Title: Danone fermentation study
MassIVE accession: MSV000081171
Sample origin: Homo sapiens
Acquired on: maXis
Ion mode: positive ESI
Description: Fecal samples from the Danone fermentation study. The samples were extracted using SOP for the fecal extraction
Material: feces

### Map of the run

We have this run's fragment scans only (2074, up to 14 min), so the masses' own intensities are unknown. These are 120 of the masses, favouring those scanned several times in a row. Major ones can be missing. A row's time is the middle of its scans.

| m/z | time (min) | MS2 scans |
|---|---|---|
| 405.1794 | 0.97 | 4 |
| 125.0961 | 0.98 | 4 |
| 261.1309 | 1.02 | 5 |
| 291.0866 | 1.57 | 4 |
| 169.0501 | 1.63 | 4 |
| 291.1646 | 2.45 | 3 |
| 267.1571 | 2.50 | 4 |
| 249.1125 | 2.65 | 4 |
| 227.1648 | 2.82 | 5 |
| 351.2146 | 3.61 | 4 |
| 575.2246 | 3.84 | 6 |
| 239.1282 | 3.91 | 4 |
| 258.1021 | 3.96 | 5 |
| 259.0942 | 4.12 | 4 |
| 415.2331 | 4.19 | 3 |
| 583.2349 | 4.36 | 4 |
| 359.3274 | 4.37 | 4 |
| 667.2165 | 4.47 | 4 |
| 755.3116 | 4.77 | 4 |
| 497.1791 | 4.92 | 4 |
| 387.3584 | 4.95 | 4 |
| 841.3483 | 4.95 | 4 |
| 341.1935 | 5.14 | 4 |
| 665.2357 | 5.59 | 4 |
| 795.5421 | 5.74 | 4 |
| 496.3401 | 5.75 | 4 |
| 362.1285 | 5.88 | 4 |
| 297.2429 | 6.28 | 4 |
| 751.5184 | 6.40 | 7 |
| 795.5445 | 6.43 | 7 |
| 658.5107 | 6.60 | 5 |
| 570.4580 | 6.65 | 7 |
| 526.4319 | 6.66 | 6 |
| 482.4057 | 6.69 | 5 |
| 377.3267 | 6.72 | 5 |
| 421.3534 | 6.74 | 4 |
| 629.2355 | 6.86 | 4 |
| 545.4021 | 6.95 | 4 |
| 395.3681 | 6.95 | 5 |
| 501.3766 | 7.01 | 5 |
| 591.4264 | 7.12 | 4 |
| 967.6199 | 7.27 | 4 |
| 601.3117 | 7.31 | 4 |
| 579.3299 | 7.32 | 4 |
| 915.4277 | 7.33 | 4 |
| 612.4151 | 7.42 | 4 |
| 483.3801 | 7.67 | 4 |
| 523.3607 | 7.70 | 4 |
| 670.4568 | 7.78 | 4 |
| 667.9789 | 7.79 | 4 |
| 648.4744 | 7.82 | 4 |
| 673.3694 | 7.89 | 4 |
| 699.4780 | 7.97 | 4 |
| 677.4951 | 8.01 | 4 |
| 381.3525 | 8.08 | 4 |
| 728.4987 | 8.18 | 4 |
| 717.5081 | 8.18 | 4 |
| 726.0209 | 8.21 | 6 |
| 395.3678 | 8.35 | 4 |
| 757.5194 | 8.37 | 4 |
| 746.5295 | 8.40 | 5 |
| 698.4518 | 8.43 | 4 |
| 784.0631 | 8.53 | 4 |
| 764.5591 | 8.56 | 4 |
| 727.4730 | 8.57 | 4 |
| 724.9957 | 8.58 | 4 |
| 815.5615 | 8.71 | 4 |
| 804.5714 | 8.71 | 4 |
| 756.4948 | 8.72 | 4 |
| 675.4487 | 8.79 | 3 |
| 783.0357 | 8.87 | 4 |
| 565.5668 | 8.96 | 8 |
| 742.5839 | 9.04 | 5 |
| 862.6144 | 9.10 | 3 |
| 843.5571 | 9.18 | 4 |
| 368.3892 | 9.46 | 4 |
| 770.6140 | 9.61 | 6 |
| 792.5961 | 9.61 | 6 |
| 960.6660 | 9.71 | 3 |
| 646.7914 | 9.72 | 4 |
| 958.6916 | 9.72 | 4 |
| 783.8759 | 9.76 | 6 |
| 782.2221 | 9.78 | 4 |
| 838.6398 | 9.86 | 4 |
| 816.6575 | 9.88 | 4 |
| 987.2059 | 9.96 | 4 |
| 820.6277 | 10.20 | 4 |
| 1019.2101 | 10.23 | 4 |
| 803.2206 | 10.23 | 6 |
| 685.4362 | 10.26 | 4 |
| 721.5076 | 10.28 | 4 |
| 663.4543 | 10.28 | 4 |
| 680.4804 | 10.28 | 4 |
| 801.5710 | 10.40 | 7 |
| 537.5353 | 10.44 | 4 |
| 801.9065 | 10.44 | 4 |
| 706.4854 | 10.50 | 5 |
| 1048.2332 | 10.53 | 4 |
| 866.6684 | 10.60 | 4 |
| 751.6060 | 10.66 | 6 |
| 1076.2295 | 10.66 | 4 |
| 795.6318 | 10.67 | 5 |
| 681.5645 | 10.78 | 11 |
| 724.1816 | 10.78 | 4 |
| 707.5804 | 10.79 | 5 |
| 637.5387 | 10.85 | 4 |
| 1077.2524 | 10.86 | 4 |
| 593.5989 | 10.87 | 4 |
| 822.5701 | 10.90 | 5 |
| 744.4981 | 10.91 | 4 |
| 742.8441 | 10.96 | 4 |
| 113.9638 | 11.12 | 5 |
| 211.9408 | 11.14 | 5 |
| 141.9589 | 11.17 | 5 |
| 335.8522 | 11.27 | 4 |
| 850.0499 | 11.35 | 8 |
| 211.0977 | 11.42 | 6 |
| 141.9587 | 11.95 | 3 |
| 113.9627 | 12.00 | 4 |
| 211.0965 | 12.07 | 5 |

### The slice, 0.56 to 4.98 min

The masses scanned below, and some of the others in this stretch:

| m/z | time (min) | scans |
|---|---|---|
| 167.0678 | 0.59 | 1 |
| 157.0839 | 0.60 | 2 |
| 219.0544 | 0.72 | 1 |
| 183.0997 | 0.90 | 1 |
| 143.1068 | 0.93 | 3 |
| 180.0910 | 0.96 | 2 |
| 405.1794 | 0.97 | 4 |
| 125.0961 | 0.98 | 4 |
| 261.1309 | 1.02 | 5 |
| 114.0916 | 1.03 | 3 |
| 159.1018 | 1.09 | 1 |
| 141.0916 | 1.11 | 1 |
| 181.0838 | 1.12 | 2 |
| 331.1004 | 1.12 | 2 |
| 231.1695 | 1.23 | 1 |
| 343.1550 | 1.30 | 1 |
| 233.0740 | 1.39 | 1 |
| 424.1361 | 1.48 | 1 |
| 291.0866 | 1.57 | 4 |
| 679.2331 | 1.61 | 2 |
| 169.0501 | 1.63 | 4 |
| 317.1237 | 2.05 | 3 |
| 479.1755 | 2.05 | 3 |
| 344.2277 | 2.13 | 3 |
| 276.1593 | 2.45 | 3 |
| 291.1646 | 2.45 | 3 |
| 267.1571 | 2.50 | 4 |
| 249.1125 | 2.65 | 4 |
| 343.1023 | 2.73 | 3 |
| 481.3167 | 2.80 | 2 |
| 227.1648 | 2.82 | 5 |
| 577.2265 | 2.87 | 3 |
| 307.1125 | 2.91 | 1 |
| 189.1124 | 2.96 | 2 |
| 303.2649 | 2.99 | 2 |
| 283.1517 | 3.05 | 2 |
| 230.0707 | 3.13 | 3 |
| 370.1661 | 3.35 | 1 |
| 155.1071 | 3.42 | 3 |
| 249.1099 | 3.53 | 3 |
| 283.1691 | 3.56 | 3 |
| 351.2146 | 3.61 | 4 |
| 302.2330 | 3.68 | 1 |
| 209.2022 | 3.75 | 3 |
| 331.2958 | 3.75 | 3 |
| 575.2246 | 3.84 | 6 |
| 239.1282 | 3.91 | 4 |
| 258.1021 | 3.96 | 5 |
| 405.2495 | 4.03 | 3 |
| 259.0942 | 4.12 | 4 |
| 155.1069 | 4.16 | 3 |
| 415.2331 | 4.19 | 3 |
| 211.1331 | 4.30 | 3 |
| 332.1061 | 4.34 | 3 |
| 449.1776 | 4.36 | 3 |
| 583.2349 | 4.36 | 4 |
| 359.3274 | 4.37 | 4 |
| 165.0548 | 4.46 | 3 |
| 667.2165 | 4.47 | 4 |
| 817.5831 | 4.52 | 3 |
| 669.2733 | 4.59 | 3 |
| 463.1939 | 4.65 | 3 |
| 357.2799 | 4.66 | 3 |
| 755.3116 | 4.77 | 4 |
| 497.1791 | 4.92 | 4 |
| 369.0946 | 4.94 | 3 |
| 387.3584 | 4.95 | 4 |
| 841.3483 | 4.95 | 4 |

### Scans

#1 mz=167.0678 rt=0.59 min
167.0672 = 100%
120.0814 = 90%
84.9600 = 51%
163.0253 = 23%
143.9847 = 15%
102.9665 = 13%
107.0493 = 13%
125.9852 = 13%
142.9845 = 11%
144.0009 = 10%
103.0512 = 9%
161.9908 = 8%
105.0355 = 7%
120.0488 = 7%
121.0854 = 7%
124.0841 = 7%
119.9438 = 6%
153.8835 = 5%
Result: Likely inorganic or metal-containing ion. A better scan would help confirm this. Confidence 0.78.

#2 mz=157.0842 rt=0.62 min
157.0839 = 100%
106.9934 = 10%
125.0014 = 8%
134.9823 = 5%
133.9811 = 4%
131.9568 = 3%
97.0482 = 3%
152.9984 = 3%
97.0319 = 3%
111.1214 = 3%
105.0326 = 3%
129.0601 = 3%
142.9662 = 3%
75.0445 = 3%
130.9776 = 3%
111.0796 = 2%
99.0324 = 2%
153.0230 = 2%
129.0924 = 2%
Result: Best ion formula, uncertain: C6H14NaO3+. The call may need more than this one scan.

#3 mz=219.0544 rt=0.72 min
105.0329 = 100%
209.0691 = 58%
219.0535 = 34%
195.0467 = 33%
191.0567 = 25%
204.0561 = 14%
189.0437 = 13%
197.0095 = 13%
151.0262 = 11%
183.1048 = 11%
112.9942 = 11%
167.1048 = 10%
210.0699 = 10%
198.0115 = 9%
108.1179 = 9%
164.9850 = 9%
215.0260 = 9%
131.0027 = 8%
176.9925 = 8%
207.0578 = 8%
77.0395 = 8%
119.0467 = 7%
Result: Best ion formula, uncertain: C14H7N2O+. Possibly formed in the source.

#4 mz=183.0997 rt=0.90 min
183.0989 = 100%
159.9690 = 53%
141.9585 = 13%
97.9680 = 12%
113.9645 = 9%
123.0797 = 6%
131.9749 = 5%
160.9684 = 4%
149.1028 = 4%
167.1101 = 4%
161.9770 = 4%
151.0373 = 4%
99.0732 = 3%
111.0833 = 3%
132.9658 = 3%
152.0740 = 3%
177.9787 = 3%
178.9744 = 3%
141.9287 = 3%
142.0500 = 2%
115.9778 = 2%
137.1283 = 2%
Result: Likely inorganic or metal-containing ion. Confidence 0.80.

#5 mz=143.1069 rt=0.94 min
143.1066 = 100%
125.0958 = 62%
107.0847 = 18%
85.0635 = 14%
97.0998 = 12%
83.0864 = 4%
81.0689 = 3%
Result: C8H15O2+; most likely C8H14O2 as [M+H]+. No structure assigned. A better scan would help confirm this. Confidence 0.74.
Peaks:
81.0689 C6H9+ loss of C2H6O2
83.0864 C6H11+ loss of C2H4O2
107.0847 C8H11+ loss of 2 H2O
125.0958 C8H13O+ loss of H2O
143.1066 C8H15O2+ precursor

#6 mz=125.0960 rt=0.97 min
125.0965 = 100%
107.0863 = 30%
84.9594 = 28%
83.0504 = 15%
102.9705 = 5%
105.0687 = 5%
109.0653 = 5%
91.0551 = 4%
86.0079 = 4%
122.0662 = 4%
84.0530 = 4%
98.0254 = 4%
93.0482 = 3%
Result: Elutes with scan 5, and the two masses fit one molecule, C8H14O2, as [M+H]+ there and [M+H-H2O]+ here. The ion is then C8H13O+.

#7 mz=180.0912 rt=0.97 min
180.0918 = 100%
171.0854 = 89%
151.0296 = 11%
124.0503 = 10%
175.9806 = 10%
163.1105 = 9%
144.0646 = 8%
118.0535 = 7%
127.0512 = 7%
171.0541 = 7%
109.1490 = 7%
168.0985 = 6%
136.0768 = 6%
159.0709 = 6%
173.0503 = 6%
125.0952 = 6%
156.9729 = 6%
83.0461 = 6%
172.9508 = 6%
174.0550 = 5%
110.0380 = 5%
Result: Formula: undetermined. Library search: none.

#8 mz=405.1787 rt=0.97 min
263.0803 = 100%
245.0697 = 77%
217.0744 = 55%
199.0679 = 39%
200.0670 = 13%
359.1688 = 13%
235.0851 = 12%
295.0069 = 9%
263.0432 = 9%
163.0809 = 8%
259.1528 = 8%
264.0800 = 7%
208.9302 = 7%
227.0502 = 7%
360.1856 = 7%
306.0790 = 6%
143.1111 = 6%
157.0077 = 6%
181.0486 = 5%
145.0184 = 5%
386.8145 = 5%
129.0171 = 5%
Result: Best ion formula, uncertain: C24H25N2O4+. A better scan would help confirm this. Confidence 0.72.
Peaks:
129.0171 C5H5O4+
181.0486 C9H9O4+
235.0851 C15H11N2O+
245.0697 C16H9N2O+
263.0803 C16H11N2O2+

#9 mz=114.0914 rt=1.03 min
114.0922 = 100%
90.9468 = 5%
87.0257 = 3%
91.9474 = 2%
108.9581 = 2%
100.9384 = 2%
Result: Composition C6H12NO+; not identified further.

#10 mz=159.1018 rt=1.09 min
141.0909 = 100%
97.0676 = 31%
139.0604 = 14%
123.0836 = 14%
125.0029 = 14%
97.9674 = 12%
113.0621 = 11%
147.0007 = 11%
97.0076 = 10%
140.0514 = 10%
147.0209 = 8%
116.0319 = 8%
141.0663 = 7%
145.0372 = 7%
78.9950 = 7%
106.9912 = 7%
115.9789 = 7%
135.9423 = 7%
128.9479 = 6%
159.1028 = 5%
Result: Best ion formula, uncertain: C8H15O3+.

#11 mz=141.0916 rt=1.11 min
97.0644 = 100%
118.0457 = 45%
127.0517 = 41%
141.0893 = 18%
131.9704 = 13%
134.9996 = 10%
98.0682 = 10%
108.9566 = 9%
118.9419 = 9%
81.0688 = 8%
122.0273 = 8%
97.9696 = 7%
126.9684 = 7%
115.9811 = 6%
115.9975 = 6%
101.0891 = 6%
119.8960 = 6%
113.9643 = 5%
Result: Composition C8H13O2+; not identified further. A better scan would help confirm this.

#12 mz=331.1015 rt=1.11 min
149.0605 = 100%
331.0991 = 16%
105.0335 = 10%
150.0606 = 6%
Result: Best ion formula, uncertain: C12H20NaO9+. This ion alone may not settle the call. Confidence 0.59.
Peaks:
105.0335 C7H5O+
149.0605 C9H9O2+
331.0991 C12H20NaO9+ precursor

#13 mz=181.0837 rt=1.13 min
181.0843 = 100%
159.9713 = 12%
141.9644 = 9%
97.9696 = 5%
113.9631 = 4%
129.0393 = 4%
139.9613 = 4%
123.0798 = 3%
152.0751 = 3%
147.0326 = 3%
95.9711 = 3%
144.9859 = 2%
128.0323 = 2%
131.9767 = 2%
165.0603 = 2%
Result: Likely inorganic or metal-containing ion. A better scan would help confirm this. Confidence 0.78.

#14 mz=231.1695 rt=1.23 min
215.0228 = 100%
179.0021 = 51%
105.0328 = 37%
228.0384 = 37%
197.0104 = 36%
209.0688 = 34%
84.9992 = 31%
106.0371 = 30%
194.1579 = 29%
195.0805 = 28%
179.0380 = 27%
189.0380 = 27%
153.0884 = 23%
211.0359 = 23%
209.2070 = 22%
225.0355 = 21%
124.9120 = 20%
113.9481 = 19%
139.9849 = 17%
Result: Best ion formula, uncertain: C11H23N2O3+. A better scan would help confirm this. Much of the strong signal is not assigned to this ion.

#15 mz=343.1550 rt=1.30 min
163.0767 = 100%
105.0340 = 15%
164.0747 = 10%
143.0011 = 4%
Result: Composition C20H23O5+; not identified further. A better scan would help confirm this.

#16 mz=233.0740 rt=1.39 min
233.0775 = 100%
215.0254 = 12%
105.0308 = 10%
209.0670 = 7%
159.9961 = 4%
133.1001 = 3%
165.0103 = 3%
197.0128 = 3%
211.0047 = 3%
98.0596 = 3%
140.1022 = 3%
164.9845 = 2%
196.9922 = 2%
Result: Precursor loses C5H8 to 165.0103. Fragments with one fitting formula: 133.1001 C10H13+. Formula: undetermined. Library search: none.

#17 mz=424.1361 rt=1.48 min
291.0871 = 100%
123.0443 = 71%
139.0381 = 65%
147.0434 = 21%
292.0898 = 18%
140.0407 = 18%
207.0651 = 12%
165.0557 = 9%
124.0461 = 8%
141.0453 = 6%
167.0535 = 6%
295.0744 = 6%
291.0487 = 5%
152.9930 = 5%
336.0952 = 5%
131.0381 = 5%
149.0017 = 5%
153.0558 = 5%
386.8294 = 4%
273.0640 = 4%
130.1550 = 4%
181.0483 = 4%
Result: Fragments with one fitting formula: 123.0443 C7H7O2+. Tentative formulas, best first: C19H26N3O4S2+, score 0.28. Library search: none.

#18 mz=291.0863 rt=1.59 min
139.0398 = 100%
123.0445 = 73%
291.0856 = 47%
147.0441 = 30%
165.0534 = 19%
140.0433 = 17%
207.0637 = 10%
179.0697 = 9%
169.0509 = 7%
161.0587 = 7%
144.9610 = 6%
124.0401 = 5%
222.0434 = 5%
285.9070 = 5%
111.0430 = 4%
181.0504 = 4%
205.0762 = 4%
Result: Composition C15H15O6+; not identified further. A better scan would help confirm this.

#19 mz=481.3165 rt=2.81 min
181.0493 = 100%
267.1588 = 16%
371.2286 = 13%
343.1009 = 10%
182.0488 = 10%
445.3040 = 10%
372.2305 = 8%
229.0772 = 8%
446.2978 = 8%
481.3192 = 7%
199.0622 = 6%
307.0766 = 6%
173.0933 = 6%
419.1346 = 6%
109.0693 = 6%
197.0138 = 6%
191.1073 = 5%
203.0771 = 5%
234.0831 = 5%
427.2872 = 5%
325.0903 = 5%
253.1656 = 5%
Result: C27H45O7+; most likely C27H44O7 as [M+H]+. No structure assigned. Confidence 0.88. Class: Steroids and steroid derivatives. A better scan would help confirm this.
Candidates for C27H44O7 [M+H]+, with the chance of each:
Ecdysterone, CC(C)(O)CCC(O)C(C)(O)C1CCC2(O)C3=CC(=O)C4CC(O)C(O)CC4(C)C3CCC12C: 0.20
none of these: 0.80
Peaks:
181.0493 C9H9O4+
191.1073 C12H15O2+
253.1656 C11H25O6+
267.1588 C15H23O4+
481.3192 C27H45O7+ precursor

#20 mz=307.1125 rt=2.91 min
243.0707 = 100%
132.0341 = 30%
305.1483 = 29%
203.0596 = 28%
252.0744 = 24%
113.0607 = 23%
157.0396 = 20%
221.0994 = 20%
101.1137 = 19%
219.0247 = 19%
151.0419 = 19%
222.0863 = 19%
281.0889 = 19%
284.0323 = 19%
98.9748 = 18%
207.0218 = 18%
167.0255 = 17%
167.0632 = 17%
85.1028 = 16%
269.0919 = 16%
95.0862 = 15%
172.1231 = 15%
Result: Fragments with one fitting formula: 95.0862 C7H11+. Formula: undetermined. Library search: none.

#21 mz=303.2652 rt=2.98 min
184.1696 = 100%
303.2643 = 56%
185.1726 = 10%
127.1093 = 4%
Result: Tentative formulas, best first: C16H35N2O3+, score 0.11. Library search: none.

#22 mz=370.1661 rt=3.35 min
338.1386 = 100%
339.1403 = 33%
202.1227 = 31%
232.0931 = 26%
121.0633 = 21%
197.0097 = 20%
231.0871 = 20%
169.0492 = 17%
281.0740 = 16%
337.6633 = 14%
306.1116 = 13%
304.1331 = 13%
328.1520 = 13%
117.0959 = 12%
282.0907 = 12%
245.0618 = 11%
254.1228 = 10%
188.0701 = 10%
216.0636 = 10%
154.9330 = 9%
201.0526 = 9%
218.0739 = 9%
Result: Precursor loses CH4O to 338.1386. Formula: undetermined. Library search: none.

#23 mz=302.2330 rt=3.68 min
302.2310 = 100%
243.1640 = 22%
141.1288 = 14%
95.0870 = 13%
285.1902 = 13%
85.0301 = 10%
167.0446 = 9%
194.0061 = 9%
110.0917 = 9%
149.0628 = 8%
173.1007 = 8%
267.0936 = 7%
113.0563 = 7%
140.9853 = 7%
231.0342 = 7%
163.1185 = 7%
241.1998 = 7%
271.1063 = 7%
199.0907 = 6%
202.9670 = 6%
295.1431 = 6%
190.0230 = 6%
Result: Best ion formula, uncertain: C16H32NO4+. A better scan would help confirm this.

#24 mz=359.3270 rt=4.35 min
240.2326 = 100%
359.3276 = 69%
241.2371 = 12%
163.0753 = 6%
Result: [M]+ of C20H43N2O3; probably CCCCCCCCCCCC(=O)NCCC[N+](C)(C)CC(O)CO or a near isomer. Confidence 0.74. Class: Fatty Acyls.
Peaks:
240.2326 C15H30NO+
359.3276 C20H43N2O3+ precursor

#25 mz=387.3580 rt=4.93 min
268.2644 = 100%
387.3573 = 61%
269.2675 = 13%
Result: Best ion formula, uncertain: C22H47N2O3+. Confidence 0.59.
Candidates for C22H47N2O3 [M]+, with the chance of each:
CCCCCCCCCCCCCC(=O)NCCC[N+](C)(C)CC(O)CO: 0.10
none of these: 0.90
Peaks:
268.2644 C17H34NO+
387.3573 C22H47N2O3+ precursor

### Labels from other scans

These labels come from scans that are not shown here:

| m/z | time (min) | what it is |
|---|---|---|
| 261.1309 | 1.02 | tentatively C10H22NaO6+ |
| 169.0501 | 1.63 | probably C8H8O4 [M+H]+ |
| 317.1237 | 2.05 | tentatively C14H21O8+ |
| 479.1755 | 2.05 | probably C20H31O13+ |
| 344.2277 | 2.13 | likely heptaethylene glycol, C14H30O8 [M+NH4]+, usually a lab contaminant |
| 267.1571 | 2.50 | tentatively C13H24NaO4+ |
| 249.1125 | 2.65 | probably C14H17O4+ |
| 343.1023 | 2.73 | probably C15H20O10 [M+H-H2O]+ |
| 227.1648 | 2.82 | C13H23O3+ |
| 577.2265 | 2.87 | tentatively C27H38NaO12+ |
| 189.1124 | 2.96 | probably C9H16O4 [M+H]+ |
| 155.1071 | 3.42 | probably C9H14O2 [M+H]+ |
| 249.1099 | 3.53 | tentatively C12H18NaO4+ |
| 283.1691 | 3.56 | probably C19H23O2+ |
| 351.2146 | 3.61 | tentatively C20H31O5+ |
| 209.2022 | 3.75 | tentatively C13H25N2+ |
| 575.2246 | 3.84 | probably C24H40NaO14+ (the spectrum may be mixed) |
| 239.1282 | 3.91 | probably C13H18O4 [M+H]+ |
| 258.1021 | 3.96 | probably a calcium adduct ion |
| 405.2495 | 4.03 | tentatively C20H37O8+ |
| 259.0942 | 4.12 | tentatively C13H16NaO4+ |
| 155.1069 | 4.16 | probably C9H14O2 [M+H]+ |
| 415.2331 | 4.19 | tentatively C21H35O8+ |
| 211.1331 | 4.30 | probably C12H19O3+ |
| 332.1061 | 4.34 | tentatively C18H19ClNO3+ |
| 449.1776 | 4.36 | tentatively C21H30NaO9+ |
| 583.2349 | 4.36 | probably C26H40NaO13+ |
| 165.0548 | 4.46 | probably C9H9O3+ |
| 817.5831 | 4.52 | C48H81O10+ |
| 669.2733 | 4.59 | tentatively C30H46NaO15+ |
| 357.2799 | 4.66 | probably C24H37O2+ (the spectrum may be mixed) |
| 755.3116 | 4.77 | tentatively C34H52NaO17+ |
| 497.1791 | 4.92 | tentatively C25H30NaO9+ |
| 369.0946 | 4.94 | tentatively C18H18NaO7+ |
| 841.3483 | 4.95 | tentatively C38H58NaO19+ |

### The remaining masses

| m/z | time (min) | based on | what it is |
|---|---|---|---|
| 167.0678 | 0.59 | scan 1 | probably an inorganic or metal-containing ion |
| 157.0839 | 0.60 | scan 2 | tentatively C6H14NaO3+ |
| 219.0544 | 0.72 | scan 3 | tentatively C14H7N2O+ |
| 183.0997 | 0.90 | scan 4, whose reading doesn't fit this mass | no label |
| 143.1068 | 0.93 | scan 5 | probably C8H14O2 [M+H]+ |
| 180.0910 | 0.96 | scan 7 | no label |
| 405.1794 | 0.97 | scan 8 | tentatively C24H25N2O4+ |
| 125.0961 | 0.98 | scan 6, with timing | probably [M+H-H2O]+ of the molecule that gives 143.1068 (C8H14O2) |
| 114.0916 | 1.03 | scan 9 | probably C6H12NO+ |
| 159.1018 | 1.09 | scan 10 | tentatively C8H15O3+ |
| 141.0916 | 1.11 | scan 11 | probably C8H13O2+ |
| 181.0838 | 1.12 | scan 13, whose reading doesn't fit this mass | no label |
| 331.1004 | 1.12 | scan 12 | tentatively C12H20NaO9+ |
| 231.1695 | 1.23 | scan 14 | tentatively C11H23N2O3+ (the spectrum may be mixed) |
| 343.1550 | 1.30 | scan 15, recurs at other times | probably C20H23O5+ (perhaps background, or a peak's tail) |
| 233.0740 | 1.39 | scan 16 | no label |
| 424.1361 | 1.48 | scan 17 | no label |
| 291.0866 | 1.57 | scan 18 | probably C15H15O6+ |
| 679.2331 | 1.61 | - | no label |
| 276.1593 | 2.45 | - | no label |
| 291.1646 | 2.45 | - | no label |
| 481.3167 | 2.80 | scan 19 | probably C27H44O7 [M+H]+ |
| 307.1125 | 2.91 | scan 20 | no label |
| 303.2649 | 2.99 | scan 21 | no label |
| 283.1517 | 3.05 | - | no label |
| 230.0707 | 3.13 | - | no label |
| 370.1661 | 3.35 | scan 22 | no label |
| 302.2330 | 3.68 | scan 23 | tentatively C16H32NO4+ |
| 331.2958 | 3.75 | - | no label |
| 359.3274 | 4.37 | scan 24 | likely CCCCCCCCCCCC(=O)NCCC[N+](C)(C)CC(O)CO or an isomer, C20H43N2O3 [M]+, usually a lab contaminant |
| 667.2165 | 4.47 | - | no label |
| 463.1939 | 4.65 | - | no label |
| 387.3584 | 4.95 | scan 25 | tentatively C22H47N2O3+ |

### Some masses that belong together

- At 0.93 min, 2 masses probably come from one molecule, C8H14O2: 143.1068 [M+H]+ and 125.0961 [M+H-H2O]+.